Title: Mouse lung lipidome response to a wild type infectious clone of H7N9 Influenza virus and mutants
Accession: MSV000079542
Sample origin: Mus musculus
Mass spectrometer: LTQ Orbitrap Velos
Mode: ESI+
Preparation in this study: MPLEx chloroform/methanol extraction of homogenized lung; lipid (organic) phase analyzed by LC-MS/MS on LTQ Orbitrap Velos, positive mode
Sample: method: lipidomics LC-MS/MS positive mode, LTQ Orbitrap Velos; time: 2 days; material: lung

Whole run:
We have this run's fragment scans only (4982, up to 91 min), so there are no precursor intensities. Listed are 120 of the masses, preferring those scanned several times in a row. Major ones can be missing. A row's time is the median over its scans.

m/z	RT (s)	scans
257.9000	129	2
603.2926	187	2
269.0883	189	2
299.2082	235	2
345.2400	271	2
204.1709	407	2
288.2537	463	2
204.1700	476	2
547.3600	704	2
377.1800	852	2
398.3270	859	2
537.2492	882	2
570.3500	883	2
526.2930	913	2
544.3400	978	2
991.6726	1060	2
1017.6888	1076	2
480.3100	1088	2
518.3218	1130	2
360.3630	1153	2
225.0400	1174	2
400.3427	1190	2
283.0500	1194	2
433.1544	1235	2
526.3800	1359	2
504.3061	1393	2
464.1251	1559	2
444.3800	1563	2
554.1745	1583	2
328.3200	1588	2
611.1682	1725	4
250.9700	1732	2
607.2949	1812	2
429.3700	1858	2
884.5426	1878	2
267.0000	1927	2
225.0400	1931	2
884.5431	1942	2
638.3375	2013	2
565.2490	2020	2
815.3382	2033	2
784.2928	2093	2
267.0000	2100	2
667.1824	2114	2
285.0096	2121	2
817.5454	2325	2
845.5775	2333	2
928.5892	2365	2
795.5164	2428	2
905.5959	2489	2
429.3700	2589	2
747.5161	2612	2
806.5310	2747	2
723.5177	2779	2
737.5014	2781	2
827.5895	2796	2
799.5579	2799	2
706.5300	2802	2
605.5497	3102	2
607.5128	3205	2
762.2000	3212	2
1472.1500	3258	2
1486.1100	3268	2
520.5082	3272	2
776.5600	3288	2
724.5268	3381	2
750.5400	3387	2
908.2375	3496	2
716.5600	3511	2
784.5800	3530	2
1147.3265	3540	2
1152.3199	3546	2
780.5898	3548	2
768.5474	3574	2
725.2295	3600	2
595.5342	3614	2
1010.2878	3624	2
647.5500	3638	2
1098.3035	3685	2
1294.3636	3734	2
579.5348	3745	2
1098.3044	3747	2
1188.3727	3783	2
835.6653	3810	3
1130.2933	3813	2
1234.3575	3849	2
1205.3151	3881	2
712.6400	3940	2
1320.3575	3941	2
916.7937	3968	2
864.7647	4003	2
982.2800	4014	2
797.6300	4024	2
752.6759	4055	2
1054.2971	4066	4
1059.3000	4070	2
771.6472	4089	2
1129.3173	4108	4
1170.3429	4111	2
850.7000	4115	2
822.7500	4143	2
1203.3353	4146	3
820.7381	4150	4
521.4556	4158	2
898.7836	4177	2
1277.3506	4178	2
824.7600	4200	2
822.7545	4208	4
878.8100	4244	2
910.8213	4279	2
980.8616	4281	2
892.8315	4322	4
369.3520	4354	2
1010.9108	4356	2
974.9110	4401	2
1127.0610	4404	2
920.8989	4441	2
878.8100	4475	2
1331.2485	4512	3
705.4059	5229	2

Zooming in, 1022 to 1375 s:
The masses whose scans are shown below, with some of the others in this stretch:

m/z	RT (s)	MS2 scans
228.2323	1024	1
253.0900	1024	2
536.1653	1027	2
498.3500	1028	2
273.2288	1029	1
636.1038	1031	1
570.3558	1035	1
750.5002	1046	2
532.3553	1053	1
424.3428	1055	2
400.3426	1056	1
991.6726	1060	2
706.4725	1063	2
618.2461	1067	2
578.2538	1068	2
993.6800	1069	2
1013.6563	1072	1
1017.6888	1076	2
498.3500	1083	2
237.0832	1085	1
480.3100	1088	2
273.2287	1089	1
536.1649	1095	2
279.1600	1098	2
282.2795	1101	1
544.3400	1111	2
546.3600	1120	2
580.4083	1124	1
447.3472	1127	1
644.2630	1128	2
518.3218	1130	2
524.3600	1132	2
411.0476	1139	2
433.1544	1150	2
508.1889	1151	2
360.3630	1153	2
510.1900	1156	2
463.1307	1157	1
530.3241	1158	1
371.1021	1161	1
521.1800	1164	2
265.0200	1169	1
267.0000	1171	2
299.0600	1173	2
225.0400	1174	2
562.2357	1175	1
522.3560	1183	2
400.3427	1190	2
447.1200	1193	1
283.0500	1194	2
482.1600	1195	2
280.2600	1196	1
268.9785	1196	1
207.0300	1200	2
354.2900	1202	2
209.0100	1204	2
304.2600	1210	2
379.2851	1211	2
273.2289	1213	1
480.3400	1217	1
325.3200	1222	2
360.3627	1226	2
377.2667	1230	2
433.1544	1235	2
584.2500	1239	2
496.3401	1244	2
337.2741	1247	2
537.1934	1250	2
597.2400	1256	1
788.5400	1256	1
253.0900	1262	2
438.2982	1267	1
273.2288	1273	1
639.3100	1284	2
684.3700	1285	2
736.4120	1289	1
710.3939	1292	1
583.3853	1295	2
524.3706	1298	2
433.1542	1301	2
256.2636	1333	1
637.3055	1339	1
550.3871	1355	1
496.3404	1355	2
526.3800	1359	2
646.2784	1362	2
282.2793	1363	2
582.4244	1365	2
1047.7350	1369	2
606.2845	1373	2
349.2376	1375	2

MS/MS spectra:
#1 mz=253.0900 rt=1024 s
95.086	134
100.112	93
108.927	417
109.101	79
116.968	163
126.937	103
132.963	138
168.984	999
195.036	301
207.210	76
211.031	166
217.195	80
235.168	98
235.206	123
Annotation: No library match. Formula: undetermined. Fragments with one fitting formula: 109.101 C8H13+, 95.086 C7H11+.

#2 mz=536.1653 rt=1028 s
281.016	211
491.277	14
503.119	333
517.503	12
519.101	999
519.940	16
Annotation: Reads as siloxane background ion. This scan alone may not settle the call.

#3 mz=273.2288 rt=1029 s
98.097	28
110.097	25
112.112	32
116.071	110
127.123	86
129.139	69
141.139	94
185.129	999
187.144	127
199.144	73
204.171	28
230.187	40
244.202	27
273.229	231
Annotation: C13H29N4O2+; most likely C13H28N4O2 as [M+H]+. No structure assigned.
Peak formulas, by exact mass: 116.071 C5H10NO2+ (loss of C8H19N3) | 127.123 C7H15N2+ (loss of C6H14N2O2) | 129.139 C7H17N2+ (loss of C6H12N2O2) | 141.139 C8H17N2+ (loss of C5H12N2O2) | 185.129 C9H17N2O2+ (loss of C4H12N2) | 187.144 C9H19N2O2+ (loss of C4H10N2) | 199.144 C10H19N2O2+ (loss of C3H10N2) | 273.229 C13H29N4O2+ precursor

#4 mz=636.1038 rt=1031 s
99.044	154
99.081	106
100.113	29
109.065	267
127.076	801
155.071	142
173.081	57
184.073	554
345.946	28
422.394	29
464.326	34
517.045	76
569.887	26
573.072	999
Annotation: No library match. Ranked ion formulas (unconfirmed): C23H26NO20+ 0.67. Assuming C23H26NO20+: fragments: 573.072 C22H21O18+, 517.045 C19H17O17+, 173.081 C8H13O4+, 155.071 C8H11O3+, 127.076 C7H11O2+, 109.065 C7H9O+, 99.081 C6H11O+, 99.044 C5H7O2+.

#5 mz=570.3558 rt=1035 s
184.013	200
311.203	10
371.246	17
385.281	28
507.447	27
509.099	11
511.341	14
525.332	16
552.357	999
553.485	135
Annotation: The ion is C30H53NO7P+. This scan alone may not settle the call. Some main peaks are unassigned, so the spectrum may be mixed.

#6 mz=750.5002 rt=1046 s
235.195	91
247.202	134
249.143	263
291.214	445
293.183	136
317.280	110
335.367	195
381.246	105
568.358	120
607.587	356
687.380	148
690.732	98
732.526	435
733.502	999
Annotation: The ion is C38H72NO13+. This scan alone may not settle the call.

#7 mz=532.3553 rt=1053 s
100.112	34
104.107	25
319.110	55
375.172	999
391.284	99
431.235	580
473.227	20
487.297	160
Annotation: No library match. Ranked ion formulas (unconfirmed): C31H51NO4P+ 0.76. If right, neutral C31H50NO4P, [M+H]+. Assuming C31H51NO4P+: peaks explained: 487.297 C29H44O4P+, 431.235 C25H36O4P+, 375.172 C21H28O4P+, 319.110 C17H20O4P+. Losses from the precursor: C2H7N to 487.297.

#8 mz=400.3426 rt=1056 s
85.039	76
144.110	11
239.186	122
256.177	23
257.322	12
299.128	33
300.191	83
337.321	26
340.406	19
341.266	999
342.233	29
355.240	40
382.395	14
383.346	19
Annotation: Best ion formula, uncertain: C23H46NO4+.

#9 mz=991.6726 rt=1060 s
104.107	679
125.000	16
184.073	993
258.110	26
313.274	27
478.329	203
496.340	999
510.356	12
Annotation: The ion is C48H101N2O14P2+.
Peak formulas, by exact mass: 104.107 C5H14NO+ | 184.073 C5H15NO4P+ | 478.329 C24H49NO6P+ | 496.340 C24H51NO7P+

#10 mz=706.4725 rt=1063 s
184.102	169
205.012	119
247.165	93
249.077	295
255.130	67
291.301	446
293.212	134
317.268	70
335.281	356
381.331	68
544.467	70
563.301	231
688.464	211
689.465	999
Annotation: Best ion formula, uncertain: C36H68NO12+. This scan alone may not settle the call.

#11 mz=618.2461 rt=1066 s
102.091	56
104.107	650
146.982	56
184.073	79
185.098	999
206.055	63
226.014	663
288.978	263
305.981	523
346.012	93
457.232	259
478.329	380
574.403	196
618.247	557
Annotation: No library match. Formula: undetermined. Fragments with one fitting formula: 104.107 C5H14NO+, 102.091 C5H12NO+.

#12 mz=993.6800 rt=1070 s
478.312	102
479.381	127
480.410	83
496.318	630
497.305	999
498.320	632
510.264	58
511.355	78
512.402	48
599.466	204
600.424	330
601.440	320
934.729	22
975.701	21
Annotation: Best ion formula, uncertain: C48H101N2O14P2+. The selected precursor is its M+2 isotope peak.

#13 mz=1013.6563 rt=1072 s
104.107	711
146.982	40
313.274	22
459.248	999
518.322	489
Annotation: The ion is C48H100N2NaO14P2+.
Peak formulas, by exact mass: 104.107 C5H14NO+ | 146.982 C2H5NaO4P+ | 518.322 C24H50NNaO7P+

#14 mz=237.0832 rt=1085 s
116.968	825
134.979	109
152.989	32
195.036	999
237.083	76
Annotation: Reads as inorganic or metal-containing ion.

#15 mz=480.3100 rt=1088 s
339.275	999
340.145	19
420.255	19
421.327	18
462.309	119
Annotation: Best ion formula, uncertain: C23H47NO7P+. This scan alone may not settle the call.

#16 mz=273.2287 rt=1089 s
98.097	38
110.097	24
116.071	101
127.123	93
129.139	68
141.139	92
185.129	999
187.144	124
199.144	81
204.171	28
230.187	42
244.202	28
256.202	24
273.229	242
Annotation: C13H29N4O2+; most likely C13H28N4O2 as [M+H]+. No structure assigned.
Peak formulas, by exact mass: 116.071 C5H10NO2+ (loss of C8H19N3) | 127.123 C7H15N2+ (loss of C6H14N2O2) | 129.139 C7H17N2+ (loss of C6H12N2O2) | 141.139 C8H17N2+ (loss of C5H12N2O2) | 185.129 C9H17N2O2+ (loss of C4H12N2) | 187.144 C9H19N2O2+ (loss of C4H10N2) | 199.144 C10H19N2O2+ (loss of C3H10N2) | 230.187 C11H24N3O2+ (loss of C2H5N) | 273.229 C13H29N4O2+ precursor

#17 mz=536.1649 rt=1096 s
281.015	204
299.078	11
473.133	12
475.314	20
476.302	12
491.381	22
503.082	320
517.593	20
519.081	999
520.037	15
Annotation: Reads as siloxane background ion. This scan alone may not settle the call.

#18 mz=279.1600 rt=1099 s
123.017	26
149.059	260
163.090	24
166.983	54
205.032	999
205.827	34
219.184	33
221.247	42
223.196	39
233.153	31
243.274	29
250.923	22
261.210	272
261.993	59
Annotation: The ion is C16H23O4+. This scan alone may not settle the call. Some main peaks are unassigned, so the spectrum may be mixed.

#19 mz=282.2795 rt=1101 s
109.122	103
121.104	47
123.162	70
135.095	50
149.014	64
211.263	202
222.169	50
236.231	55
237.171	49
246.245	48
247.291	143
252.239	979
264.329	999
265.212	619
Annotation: Best ion formula, uncertain: C18H36NO+. Some main peaks are unassigned, so the spectrum may be mixed.

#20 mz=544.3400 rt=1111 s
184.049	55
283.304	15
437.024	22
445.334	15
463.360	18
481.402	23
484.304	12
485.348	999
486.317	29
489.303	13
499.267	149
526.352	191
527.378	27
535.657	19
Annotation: The ion is C26H52NNaO7P+. Another ion of the same compound would help confirm this.

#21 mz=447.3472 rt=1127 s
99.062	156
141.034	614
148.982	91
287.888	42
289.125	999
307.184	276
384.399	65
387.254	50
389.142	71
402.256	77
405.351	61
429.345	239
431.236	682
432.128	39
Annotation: Best ion formula, uncertain: C28H47O4+. Some main peaks are unassigned, so the spectrum may be mixed.

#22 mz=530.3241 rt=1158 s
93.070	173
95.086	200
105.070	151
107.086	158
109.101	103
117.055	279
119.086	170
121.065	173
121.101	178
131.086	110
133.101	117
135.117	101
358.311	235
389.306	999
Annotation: Fragments are those of a lysophosphatidylethanolamine. Mass fits LPE 22:4, C27H48NO7P, as [M+H]+. Double-bond position and branching are not determined.
Peak formulas, by exact mass: 93.070 C7H9+ | 95.086 C7H11+ | 105.070 C8H9+ | 107.086 C8H11+ | 109.101 C8H13+ | 117.055 C5H9O3+ | 119.086 C9H11+ | 121.065 C8H9O+ | 121.101 C9H13+ | 131.086 C10H11+ | 133.101 C10H13+ | 135.117 C10H15+ | 358.311 C24H40NO+ (loss of C3H9O6P) | 389.306 C25H41O3+ (loss of C2H8NO4P)

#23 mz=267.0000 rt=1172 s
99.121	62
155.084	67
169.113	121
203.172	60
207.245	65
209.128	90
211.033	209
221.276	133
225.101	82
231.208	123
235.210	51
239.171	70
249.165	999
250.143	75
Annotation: Reads as inorganic or metal-containing ion. This scan alone may not settle the call.

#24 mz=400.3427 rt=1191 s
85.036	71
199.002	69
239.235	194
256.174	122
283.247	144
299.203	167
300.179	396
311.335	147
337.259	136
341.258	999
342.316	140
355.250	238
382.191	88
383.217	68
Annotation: Best ion formula, uncertain: C23H46NO4+.

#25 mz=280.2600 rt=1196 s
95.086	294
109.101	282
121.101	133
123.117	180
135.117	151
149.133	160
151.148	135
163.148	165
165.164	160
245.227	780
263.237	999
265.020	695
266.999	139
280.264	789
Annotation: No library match. Formula: undetermined.

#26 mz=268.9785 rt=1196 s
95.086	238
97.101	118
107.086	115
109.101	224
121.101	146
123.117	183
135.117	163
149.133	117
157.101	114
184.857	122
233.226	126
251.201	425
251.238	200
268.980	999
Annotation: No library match. Formula: undetermined.

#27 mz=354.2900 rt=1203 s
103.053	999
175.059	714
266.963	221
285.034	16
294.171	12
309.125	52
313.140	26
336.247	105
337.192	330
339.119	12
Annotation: Reads as siloxane background ion. This scan alone may not settle the call.

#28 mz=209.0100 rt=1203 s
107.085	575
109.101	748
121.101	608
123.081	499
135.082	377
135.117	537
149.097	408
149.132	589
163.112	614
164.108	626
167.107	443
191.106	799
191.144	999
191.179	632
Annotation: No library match. Formula: undetermined.

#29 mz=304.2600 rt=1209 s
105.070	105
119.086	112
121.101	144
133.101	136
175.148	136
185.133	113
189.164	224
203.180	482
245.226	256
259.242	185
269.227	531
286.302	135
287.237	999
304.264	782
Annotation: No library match. Formula: undetermined.

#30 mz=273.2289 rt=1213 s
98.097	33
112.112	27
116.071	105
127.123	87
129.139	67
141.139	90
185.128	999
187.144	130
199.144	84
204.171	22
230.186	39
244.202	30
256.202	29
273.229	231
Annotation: C13H29N4O2+; most likely C13H28N4O2 as [M+H]+. No structure assigned.
Peak formulas, by exact mass: 116.071 C5H10NO2+ (loss of C8H19N3) | 127.123 C7H15N2+ (loss of C6H14N2O2) | 129.139 C7H17N2+ (loss of C6H12N2O2) | 141.139 C8H17N2+ (loss of C5H12N2O2) | 185.128 C9H17N2O2+ (loss of C4H12N2) | 187.144 C9H19N2O2+ (loss of C4H10N2) | 199.144 C10H19N2O2+ (loss of C3H10N2) | 273.229 C13H29N4O2+ precursor

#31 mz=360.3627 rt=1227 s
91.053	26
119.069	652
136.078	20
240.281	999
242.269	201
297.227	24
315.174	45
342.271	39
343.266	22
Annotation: The ion is C25H46N+.

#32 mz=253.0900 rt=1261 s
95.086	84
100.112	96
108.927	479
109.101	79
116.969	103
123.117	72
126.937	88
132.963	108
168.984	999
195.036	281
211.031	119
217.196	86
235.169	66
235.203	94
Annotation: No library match. Formula: undetermined. Fragments with one fitting formula: 123.117 C9H15+, 109.101 C8H13+, 95.086 C7H11+.

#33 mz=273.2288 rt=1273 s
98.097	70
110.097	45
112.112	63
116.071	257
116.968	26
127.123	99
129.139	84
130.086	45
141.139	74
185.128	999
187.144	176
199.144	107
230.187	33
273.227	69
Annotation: C13H29N4O2+; most likely C13H28N4O2 as [M+H]+. No structure assigned.
Peak formulas, by exact mass: 98.097 C6H12N+ (loss of C7H17N3O2) | 110.097 C7H12N+ (loss of C6H17N3O2) | 112.112 C7H14N+ (loss of C6H15N3O2) | 116.071 C5H10NO2+ (loss of C8H19N3) | 127.123 C7H15N2+ (loss of C6H14N2O2) | 129.139 C7H17N2+ (loss of C6H12N2O2) | 130.086 C6H12NO2+ (loss of C7H17N3) | 141.139 C8H17N2+ (loss of C5H12N2O2) | 185.128 C9H17N2O2+ (loss of C4H12N2) | 187.144 C9H19N2O2+ (loss of C4H10N2) | 199.144 C10H19N2O2+ (loss of C3H10N2) | 273.227 C13H29N4O2+ precursor

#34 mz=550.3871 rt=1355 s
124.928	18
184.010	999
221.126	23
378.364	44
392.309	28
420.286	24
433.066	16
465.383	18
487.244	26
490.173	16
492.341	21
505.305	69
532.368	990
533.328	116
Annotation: Best ion formula, uncertain: C28H57NO7P+. Some main peaks are unassigned, so the spectrum may be mixed.

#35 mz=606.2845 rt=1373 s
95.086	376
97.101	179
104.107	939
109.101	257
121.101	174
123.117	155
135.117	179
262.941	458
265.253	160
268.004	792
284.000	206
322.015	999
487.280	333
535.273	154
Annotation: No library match. Formula: undetermined. Fragments with one fitting formula: 135.117 C10H15+, 123.117 C9H15+, 121.101 C9H13+, 109.101 C8H13+, 104.107 C5H14NO+, 97.101 C7H13+, 95.086 C7H11+.

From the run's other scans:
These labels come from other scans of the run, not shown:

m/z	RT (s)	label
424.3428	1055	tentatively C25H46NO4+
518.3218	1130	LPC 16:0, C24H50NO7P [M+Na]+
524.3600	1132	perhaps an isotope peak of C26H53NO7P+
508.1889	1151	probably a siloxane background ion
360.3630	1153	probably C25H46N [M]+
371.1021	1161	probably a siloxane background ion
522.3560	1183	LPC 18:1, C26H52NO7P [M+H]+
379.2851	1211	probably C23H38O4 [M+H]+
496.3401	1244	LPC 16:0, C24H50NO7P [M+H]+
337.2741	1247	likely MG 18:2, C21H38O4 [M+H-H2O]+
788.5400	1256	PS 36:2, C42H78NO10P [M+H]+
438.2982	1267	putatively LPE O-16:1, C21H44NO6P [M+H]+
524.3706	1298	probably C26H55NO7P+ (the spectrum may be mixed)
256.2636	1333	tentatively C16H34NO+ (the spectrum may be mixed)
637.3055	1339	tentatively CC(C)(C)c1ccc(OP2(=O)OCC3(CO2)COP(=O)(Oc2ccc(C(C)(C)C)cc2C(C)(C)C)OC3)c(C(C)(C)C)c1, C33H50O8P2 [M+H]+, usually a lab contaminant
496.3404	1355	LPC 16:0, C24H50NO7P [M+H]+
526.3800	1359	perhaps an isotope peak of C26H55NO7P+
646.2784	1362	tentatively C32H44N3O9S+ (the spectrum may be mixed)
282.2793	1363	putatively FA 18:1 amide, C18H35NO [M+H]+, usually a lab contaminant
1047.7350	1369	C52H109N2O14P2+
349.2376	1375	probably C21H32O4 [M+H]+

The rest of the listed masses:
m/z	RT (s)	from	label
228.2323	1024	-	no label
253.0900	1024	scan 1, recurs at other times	no label (perhaps background, or a peak's tail)
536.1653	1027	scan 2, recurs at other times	probably a siloxane background ion (perhaps background, or a peak's tail)
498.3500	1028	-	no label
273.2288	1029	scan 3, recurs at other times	probably C13H28N4O2 [M+H]+ (perhaps background, or a peak's tail)
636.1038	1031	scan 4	no label
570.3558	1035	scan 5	probably C30H53NO7P+ (the spectrum may be mixed)
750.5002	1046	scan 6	probably C38H72NO13+
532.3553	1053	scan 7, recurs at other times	no label (perhaps background, or a peak's tail)
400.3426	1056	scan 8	tentatively C23H46NO4+
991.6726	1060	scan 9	C48H101N2O14P2+
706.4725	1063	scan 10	tentatively C36H68NO12+
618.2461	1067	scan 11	no label
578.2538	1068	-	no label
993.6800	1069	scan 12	perhaps an isotope peak of C48H101N2O14P2+
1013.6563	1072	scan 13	C48H100N2NaO14P2+
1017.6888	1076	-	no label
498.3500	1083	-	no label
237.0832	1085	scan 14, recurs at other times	probably an inorganic or metal-containing ion (perhaps background, or a peak's tail)
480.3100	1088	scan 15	tentatively C23H47NO7P+
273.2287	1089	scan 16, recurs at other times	probably C13H28N4O2 [M+H]+ (perhaps background, or a peak's tail)
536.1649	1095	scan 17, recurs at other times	probably a siloxane background ion (perhaps background, or a peak's tail)
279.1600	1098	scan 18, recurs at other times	probably C16H23O4+ (the spectrum may be mixed) (perhaps background, or a peak's tail)
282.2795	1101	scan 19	tentatively C18H36NO+ (the spectrum may be mixed)
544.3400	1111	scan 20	probably C26H52NNaO7P+
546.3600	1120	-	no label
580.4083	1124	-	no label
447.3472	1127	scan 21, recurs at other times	tentatively C28H47O4+ (the spectrum may be mixed) (perhaps background, or a peak's tail)
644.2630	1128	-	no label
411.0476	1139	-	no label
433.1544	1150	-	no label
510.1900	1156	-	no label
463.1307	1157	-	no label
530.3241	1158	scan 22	LPE 22:4, C27H48NO7P [M+H]+
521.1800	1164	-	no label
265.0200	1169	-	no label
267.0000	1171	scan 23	probably an inorganic or metal-containing ion
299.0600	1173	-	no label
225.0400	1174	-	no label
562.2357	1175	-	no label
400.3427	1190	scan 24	tentatively C23H46NO4+
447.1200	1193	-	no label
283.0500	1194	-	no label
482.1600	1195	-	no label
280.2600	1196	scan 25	no label
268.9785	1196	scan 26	no label
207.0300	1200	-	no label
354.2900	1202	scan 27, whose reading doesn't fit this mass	no label
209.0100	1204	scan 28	no label
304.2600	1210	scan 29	no label
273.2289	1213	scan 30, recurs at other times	probably C13H28N4O2 [M+H]+ (perhaps background, or a peak's tail)
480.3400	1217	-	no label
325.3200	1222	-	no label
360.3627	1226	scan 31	C25H46N+
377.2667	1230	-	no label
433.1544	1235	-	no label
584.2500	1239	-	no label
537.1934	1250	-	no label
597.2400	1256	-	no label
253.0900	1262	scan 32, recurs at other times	no label (perhaps background, or a peak's tail)
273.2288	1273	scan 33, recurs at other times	probably C13H28N4O2 [M+H]+ (perhaps background, or a peak's tail)
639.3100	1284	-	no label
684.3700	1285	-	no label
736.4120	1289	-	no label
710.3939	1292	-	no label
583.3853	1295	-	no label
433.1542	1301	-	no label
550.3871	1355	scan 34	tentatively C28H57NO7P+ (the spectrum may be mixed)
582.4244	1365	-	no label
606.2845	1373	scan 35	no label